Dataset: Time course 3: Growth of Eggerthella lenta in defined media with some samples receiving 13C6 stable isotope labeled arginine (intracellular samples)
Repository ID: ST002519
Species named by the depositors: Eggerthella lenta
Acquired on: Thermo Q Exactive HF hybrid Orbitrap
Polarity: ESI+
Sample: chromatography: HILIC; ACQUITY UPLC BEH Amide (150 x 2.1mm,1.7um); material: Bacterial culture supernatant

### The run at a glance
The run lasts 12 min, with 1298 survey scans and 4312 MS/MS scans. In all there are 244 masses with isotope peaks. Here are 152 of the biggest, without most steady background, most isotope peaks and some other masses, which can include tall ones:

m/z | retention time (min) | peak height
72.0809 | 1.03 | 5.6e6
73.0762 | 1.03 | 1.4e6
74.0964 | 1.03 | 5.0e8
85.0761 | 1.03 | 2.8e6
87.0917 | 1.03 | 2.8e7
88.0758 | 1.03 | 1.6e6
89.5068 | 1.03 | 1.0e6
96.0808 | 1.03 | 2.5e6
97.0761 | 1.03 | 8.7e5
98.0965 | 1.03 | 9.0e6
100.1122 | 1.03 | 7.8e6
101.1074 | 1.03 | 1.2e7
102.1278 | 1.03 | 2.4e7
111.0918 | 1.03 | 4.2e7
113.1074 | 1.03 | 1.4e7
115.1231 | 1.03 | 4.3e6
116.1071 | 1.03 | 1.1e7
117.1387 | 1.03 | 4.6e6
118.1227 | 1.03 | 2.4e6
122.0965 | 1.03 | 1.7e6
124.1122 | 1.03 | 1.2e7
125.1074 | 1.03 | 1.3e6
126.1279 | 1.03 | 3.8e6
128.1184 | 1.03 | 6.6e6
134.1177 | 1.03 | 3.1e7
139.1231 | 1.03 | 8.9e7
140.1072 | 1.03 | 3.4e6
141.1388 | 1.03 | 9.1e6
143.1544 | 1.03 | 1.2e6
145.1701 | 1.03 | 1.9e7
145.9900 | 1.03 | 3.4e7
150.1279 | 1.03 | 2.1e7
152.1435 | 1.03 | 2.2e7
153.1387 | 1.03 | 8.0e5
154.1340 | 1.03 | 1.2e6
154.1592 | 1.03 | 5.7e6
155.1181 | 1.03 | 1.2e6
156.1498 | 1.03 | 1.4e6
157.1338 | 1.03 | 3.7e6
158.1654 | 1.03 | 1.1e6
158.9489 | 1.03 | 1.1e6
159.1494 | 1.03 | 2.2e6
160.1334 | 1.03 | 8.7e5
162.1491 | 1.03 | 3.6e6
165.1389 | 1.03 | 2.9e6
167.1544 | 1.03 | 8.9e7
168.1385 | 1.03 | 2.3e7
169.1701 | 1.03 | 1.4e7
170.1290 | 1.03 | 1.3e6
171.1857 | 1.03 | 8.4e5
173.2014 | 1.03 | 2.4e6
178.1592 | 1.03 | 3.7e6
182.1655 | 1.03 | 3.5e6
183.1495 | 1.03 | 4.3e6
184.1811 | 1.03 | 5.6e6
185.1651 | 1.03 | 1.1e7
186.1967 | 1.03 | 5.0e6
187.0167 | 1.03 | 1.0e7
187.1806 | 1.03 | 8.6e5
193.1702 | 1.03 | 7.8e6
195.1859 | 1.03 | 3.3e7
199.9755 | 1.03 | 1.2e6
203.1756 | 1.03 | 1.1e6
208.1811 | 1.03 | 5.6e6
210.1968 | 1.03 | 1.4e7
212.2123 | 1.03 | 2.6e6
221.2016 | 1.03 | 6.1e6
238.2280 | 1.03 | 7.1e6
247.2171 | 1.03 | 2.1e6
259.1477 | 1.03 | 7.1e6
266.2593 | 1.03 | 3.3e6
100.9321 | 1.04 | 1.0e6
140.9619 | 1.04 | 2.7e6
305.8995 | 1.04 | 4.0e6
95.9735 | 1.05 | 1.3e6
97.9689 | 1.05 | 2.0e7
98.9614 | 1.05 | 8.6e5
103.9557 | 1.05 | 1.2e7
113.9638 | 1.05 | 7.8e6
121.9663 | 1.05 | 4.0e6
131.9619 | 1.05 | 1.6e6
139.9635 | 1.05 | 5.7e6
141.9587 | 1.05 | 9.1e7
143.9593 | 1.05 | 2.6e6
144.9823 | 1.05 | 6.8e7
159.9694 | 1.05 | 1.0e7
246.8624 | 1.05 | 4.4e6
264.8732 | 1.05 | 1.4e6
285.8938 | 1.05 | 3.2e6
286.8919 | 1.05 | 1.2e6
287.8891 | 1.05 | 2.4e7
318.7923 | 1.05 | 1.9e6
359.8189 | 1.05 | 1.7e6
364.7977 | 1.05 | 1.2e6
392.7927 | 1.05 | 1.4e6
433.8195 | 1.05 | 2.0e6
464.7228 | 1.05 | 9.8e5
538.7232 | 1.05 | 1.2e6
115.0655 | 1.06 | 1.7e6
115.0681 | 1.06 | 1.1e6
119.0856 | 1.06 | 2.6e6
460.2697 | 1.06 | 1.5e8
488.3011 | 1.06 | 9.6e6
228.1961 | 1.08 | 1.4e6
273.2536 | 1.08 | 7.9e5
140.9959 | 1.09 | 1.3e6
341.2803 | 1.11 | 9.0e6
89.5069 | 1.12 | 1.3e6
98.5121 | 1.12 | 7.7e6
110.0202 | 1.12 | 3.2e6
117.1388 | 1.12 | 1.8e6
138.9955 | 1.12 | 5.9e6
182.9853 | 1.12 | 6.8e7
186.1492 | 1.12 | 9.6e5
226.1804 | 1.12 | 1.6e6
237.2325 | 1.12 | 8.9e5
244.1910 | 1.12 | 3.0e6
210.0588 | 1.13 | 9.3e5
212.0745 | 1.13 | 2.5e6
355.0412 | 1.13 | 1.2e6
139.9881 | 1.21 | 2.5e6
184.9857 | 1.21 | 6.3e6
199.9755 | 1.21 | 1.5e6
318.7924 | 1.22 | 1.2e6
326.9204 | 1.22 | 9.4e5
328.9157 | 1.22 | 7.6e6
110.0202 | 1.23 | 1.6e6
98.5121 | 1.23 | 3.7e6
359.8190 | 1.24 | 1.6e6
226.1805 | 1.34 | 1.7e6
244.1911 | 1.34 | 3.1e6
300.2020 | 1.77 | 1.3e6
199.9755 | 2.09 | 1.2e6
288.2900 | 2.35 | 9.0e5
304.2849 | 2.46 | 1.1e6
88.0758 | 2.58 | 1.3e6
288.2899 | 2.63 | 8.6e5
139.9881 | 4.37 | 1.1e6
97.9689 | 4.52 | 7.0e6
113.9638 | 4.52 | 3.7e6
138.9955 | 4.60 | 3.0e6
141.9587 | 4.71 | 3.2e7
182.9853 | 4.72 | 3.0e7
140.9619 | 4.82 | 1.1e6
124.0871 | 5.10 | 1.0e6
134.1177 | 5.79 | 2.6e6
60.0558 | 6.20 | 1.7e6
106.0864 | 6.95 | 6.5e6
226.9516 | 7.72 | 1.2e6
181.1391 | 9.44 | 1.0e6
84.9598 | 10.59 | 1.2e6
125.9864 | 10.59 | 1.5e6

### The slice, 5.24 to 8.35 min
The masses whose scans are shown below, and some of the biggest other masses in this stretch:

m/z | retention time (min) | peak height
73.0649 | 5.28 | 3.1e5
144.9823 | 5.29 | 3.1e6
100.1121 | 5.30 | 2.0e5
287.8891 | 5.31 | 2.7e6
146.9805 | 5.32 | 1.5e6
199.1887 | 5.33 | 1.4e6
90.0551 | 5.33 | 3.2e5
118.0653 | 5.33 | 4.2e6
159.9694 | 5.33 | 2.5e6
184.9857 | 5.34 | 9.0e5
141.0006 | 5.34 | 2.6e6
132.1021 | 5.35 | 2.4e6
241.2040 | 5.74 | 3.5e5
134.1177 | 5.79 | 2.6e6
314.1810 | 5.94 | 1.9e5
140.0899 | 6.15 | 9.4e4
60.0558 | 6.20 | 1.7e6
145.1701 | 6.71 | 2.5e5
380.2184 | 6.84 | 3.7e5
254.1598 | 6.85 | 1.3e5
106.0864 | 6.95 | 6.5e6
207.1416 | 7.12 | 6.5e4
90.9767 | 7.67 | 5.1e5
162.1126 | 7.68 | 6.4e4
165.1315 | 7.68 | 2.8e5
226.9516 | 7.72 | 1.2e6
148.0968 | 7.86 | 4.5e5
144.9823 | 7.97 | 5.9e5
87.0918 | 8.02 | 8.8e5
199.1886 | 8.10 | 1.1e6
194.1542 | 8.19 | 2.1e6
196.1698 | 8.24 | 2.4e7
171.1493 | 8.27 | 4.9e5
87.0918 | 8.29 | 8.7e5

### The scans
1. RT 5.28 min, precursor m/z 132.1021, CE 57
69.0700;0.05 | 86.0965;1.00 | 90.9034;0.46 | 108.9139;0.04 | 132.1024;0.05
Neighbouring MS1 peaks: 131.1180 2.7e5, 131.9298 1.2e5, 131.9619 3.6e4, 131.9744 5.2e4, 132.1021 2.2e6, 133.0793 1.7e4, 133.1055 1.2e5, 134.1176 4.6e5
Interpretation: Tentatively Leucine, CC(C)CC(N)C(=O)O or a related isomer (C6H13NO2, [M+H]+). (p = 0.55). Likely class: Carboxylic acids and derivatives.
Peaks:
69.0700: C5H9+ loss of CH5NO2
86.0965: C5H12N+ loss of CH2O2
132.1024: C6H14NO2+ (precursor)

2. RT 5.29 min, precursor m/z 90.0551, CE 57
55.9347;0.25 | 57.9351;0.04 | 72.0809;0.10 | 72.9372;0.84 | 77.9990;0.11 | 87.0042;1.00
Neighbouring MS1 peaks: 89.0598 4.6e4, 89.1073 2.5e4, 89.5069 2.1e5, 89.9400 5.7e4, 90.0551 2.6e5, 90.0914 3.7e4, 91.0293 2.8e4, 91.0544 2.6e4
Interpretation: Composition C3H8NO2+; not identified further. Much of the strong signal is not assigned to this ion. The spectrum may be mixed.

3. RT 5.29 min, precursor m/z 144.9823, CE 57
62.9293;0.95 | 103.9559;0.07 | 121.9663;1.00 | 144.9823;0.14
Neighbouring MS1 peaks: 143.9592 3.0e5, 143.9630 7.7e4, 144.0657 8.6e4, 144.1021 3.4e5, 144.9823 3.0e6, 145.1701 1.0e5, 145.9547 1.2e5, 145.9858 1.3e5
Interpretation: Reads as inorganic or metal-containing ion. (p = 0.80)

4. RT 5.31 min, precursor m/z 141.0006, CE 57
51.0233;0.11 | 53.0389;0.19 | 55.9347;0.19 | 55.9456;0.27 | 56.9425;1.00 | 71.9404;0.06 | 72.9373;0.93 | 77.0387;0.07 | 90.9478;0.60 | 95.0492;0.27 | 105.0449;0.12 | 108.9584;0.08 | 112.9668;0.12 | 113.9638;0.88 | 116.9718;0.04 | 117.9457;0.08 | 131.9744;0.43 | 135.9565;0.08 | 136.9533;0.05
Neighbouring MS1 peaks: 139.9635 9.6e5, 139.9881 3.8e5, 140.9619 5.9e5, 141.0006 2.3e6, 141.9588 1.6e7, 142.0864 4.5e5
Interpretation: Reads as inorganic or metal-containing ion. (p = 0.80)

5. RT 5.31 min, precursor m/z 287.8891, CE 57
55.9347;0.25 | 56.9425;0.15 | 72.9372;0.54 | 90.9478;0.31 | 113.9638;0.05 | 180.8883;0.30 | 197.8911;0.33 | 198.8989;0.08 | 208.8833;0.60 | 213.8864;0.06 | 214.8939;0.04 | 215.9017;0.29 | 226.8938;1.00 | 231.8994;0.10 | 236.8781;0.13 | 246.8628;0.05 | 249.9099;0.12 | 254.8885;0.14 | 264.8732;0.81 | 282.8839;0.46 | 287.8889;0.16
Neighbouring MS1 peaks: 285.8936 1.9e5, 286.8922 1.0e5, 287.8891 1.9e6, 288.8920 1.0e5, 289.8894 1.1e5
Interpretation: Reads as inorganic or metal-containing ion. (p = 0.80)

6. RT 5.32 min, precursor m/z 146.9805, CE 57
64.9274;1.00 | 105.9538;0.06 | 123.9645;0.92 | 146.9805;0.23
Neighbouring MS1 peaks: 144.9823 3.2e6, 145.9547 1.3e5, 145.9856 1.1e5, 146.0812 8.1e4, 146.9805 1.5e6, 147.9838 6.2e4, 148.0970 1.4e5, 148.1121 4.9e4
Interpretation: Reads as inorganic or metal-containing ion. (p = 0.80)

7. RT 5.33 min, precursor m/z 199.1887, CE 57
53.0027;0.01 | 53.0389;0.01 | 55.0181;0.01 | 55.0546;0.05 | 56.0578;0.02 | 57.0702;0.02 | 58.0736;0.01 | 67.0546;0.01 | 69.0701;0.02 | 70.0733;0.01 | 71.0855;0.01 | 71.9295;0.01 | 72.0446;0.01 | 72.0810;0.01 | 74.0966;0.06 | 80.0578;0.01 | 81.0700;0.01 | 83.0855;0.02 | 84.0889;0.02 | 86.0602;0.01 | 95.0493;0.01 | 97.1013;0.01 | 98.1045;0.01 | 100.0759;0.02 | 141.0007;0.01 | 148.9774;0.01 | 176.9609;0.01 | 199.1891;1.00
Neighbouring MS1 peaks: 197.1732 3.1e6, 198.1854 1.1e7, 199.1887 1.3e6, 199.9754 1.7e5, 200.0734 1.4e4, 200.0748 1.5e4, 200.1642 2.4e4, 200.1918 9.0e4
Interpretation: Low-mass fragments fit 74.0966 C4H12N+.

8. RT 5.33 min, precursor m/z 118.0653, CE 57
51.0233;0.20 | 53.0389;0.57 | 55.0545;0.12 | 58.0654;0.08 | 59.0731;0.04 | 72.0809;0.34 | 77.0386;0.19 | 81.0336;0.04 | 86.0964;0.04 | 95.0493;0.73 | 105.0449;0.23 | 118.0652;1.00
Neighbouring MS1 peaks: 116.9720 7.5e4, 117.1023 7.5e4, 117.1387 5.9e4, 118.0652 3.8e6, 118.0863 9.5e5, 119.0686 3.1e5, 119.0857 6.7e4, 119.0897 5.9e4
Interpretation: Composition C8H8N+; not identified further.

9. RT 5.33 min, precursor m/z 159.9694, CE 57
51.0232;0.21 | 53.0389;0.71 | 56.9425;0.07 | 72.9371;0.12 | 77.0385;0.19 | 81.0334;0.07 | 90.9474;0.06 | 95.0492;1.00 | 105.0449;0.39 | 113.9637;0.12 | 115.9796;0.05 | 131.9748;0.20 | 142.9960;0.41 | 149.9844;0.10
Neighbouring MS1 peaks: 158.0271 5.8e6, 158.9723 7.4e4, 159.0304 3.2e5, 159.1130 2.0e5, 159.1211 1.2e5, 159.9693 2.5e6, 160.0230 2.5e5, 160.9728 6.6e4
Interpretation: Mass differences fit CO to 131.9748, CH2O2 to 113.9637.

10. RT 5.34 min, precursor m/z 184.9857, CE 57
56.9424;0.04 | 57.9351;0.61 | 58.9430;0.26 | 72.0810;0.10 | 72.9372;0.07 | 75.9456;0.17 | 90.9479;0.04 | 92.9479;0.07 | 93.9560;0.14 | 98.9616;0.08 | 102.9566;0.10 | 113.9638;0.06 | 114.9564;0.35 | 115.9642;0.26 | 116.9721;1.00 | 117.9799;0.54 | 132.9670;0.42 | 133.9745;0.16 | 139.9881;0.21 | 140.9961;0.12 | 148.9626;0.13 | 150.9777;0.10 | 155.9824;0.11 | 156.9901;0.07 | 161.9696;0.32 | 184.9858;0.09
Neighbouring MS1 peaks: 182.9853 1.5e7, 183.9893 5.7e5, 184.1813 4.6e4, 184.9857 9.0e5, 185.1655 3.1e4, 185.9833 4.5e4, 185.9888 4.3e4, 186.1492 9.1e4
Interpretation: Reads as inorganic or metal-containing ion. (p = 0.80)

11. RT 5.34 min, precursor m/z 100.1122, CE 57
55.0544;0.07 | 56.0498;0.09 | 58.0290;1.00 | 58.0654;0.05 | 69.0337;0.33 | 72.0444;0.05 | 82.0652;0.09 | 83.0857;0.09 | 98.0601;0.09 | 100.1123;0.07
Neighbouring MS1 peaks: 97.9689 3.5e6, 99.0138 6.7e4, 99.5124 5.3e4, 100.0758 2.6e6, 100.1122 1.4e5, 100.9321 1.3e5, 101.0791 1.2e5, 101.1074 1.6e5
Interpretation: Composition C6H14N+; not identified further. The spectrum may be mixed.

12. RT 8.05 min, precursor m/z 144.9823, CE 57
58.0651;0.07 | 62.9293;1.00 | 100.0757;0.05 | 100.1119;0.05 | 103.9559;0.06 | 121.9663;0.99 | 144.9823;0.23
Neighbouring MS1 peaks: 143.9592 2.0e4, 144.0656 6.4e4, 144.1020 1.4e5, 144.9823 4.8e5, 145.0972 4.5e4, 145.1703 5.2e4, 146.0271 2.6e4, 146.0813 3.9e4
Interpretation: Reads as inorganic or metal-containing ion. (p = 0.80)

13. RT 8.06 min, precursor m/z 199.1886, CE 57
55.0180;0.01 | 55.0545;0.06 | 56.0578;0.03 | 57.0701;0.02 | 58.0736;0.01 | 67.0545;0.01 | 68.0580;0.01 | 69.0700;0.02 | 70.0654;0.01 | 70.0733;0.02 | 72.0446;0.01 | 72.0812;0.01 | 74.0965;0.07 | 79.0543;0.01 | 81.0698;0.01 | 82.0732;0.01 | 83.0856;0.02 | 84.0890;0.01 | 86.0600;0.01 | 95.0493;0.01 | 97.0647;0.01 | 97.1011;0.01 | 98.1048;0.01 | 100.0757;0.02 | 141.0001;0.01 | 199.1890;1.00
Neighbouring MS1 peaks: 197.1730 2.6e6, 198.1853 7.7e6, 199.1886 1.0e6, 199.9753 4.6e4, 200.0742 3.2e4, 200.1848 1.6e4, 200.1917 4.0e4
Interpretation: Low-mass fragments fit 74.0965 C4H12N+.

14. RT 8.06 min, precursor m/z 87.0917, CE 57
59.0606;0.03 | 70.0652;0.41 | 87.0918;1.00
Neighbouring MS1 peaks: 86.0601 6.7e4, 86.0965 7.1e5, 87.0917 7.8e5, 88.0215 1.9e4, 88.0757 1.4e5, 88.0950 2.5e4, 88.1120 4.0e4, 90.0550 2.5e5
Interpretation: Likely formula C4H10N2 ([M+H]+, ion C4H11N2+). (p = 0.73).
Peaks:
59.0606: C2H7N2+ loss of C2H4
70.0652: C4H8N+ loss of NH3
87.0918: C4H11N2+ (precursor)
Candidates for C4H10N2 [M+H]+, with the chance of each:
0.08 3-iminobutan-2-amine, CC(=N)C(C)N
0.03 2-methylcyclopropane-1,1-diamine, CC1CC1(N)N
0.89 none of these

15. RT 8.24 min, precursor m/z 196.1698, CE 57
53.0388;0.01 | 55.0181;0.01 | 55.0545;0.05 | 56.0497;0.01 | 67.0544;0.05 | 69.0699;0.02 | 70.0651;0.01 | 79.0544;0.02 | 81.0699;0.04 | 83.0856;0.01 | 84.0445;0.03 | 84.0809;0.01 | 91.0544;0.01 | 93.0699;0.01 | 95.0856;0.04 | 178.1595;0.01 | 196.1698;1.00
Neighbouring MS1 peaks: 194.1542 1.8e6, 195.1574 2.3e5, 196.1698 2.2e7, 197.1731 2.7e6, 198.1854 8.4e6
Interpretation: Likely formula C12H21NO ([M+H]+, ion C12H22NO+). (p = 0.75).
Peaks:
53.0388: C4H5+
55.0181: C3H3O+
55.0545: C4H7+
56.0497: C3H6N+
67.0544: C5H7+
69.0699: C5H9+
70.0651: C4H8N+
79.0544: C6H7+
81.0699: C6H9+
83.0856: C6H11+
84.0445: C4H6NO+
84.0809: C5H10N+
91.0544: C7H7+
93.0699: C7H9+
95.0856: C7H11+
178.1595: C12H20N+ loss of H2O
196.1698: C12H22NO+ (precursor)
Candidates for C12H21NO [M+H]+, with the chance of each:
0.17 5-[(E)-oct-1-enyl]pyrrolidin-2-one, CCCCCCC=CC1CCC(=O)N1
0.83 none of these

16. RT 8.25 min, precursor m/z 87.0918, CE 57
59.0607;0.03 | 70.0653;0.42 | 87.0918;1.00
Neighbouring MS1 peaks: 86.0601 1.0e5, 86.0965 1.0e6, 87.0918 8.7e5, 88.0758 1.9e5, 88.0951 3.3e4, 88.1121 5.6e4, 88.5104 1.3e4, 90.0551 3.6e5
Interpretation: Likely formula C4H10N2 ([M+H]+, ion C4H11N2+). (p = 0.95).
Peaks:
59.0607: C2H7N2+ loss of C2H4
70.0653: C4H8N+ loss of NH3
87.0918: C4H11N2+ (precursor)
Candidates for C4H10N2 [M+H]+, with the chance of each:
0.35 Piperazine, C1CNCCN1
0.20 pyrrolidin-3-amine, NC1CCNC1
0.45 none of these

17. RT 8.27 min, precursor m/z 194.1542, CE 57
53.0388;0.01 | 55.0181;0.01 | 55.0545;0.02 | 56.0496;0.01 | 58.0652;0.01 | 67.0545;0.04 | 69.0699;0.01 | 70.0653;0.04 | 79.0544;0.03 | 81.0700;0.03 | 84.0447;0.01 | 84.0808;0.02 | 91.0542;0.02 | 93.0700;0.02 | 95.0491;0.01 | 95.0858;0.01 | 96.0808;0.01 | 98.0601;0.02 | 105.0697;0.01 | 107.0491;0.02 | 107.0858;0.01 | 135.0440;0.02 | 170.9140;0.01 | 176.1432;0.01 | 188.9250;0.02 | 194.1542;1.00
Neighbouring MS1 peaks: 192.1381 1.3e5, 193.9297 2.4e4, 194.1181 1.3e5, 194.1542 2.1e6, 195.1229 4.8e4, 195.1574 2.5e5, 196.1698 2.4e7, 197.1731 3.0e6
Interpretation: Likely formula C12H19NO ([M+H]+, ion C12H20NO+). (p = 0.85).
Peaks:
53.0388: C4H5+
55.0181: C3H3O+
55.0545: C4H7+
56.0496: C3H6N+
58.0652: C3H8N+
67.0545: C5H7+
69.0699: C5H9+
70.0653: C4H8N+
79.0544: C6H7+
81.0700: C6H9+
84.0447: C4H6NO+
84.0808: C5H10N+
91.0542: C7H7+
93.0700: C7H9+
95.0491: C6H7O+ loss of C6H13N
95.0858: C7H11+ loss of C5H9NO
96.0808: C6H10N+ loss of C6H10O
98.0601: C5H8NO+ loss of C7H12
105.0697: C8H9+ loss of C4H11NO
107.0491: C7H7O+ loss of C5H13N
107.0858: C8H11+ loss of C4H9NO
176.1432: C12H18N+ loss of H2O
194.1542: C12H20NO+ (precursor)
Candidates for C12H19NO [M+H]+, with the chance of each:
0.15 1-azatricyclo[7.3.1.05,13]tridecan-2-one, O=C1CCC2CCCC3CCCN1C32
0.06 4-methyl-9-azatricyclo[7.3.0.03,5]dodecan-8-one, CC1C2CCC(=O)N3CCCC3CC12
0.05 C=CCC1CCCC(=O)N2CCCC12
0.74 none of these

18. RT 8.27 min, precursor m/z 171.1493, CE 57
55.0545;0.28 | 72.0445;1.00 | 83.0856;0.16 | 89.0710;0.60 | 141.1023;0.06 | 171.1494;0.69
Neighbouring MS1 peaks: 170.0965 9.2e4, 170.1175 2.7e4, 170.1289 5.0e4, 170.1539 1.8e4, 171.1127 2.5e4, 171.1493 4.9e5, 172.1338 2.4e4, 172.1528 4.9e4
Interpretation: Likely formula C9H18N2O ([M+H]+, ion C9H19N2O+). (p = 0.89).
Peaks:
55.0545: C4H7+
72.0445: C3H6NO+ loss of C6H13N
83.0856: C6H11+ loss of C3H8N2O
89.0710: C3H9N2O+ loss of C6H10
141.1023: C7H13N2O+ loss of C2H6
171.1494: C9H19N2O+ (precursor)
Candidates for C9H18N2O [M+H]+, with the chance of each:
0.28 3-Cyclohexyl-1,1-dimethylurea, CN(C)C(=O)NC1CCCCC1
0.72 none of these

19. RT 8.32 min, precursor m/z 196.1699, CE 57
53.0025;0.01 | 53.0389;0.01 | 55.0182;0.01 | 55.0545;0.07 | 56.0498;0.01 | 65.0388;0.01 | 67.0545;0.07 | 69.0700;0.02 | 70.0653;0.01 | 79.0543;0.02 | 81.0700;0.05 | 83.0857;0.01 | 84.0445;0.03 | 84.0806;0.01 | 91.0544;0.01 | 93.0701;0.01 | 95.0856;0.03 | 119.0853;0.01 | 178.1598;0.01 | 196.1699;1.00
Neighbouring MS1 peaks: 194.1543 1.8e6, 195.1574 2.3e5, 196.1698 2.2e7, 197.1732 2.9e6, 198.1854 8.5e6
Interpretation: Likely formula C12H21NO ([M+H]+, ion C12H22NO+). (p = 0.75).
Peaks:
53.0025: C3HO+
53.0389: C4H5+
55.0182: C3H3O+
55.0545: C4H7+
56.0498: C3H6N+
65.0388: C5H5+
67.0545: C5H7+
69.0700: C5H9+
70.0653: C4H8N+
79.0543: C6H7+
81.0700: C6H9+
83.0857: C6H11+
84.0445: C4H6NO+
84.0806: C5H10N+
91.0544: C7H7+
93.0701: C7H9+
95.0856: C7H11+
119.0853: C9H11+
178.1598: C12H20N+ loss of H2O
196.1699: C12H22NO+ (precursor)
Candidates for C12H21NO [M+H]+, with the chance of each:
0.17 5-[(E)-oct-1-enyl]pyrrolidin-2-one, CCCCCCC=CC1CCC(=O)N1
0.83 none of these

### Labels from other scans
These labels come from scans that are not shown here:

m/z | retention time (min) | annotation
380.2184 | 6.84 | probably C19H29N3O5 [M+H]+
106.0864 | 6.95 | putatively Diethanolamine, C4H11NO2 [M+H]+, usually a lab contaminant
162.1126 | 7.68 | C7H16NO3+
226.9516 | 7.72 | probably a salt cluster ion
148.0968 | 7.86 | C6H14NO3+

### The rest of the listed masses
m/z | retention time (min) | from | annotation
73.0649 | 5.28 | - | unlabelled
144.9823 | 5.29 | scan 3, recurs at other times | probably an inorganic or metal-containing ion (perhaps background, or a peak's tail)
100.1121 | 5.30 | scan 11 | probably C6H14N+ (the spectrum may be mixed)
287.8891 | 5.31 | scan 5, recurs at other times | probably an inorganic or metal-containing ion (perhaps background, or a peak's tail)
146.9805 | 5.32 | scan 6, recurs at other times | probably an inorganic or metal-containing ion (perhaps background, or a peak's tail)
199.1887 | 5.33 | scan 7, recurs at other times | unlabelled (perhaps background, or a peak's tail)
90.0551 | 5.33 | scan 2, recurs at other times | probably C3H8NO2+ (the spectrum may be mixed) (perhaps background, or a peak's tail)
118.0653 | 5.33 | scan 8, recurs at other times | probably C8H8N+ (perhaps background, or a peak's tail)
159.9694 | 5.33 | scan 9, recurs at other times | unlabelled (perhaps background, or a peak's tail)
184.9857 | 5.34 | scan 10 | probably an inorganic or metal-containing ion
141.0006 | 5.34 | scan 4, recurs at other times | probably an inorganic or metal-containing ion (perhaps background, or a peak's tail)
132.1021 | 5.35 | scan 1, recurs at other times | tentatively Leucine or an isomer, C6H13NO2 [M+H]+ (perhaps background, or a peak's tail)
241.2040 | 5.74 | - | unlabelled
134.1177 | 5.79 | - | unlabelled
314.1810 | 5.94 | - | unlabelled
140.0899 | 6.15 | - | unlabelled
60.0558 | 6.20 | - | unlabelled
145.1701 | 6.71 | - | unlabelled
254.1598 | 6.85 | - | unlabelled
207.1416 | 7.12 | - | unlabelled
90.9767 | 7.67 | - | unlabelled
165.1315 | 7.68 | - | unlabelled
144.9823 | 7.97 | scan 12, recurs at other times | probably an inorganic or metal-containing ion (perhaps background, or a peak's tail)
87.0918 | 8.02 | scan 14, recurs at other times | probably C4H10N2 [M+H]+ (perhaps background, or a peak's tail)
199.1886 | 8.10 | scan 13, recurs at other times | unlabelled (perhaps background, or a peak's tail)
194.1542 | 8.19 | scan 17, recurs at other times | probably C12H19NO [M+H]+ (perhaps background, or a peak's tail)
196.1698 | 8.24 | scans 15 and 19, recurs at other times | probably C12H21NO [M+H]+ (perhaps background, or a peak's tail)
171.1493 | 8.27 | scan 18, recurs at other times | probably C9H18N2O [M+H]+ (perhaps background, or a peak's tail)
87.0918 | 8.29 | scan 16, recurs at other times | probably C4H10N2 [M+H]+ (perhaps background, or a peak's tail)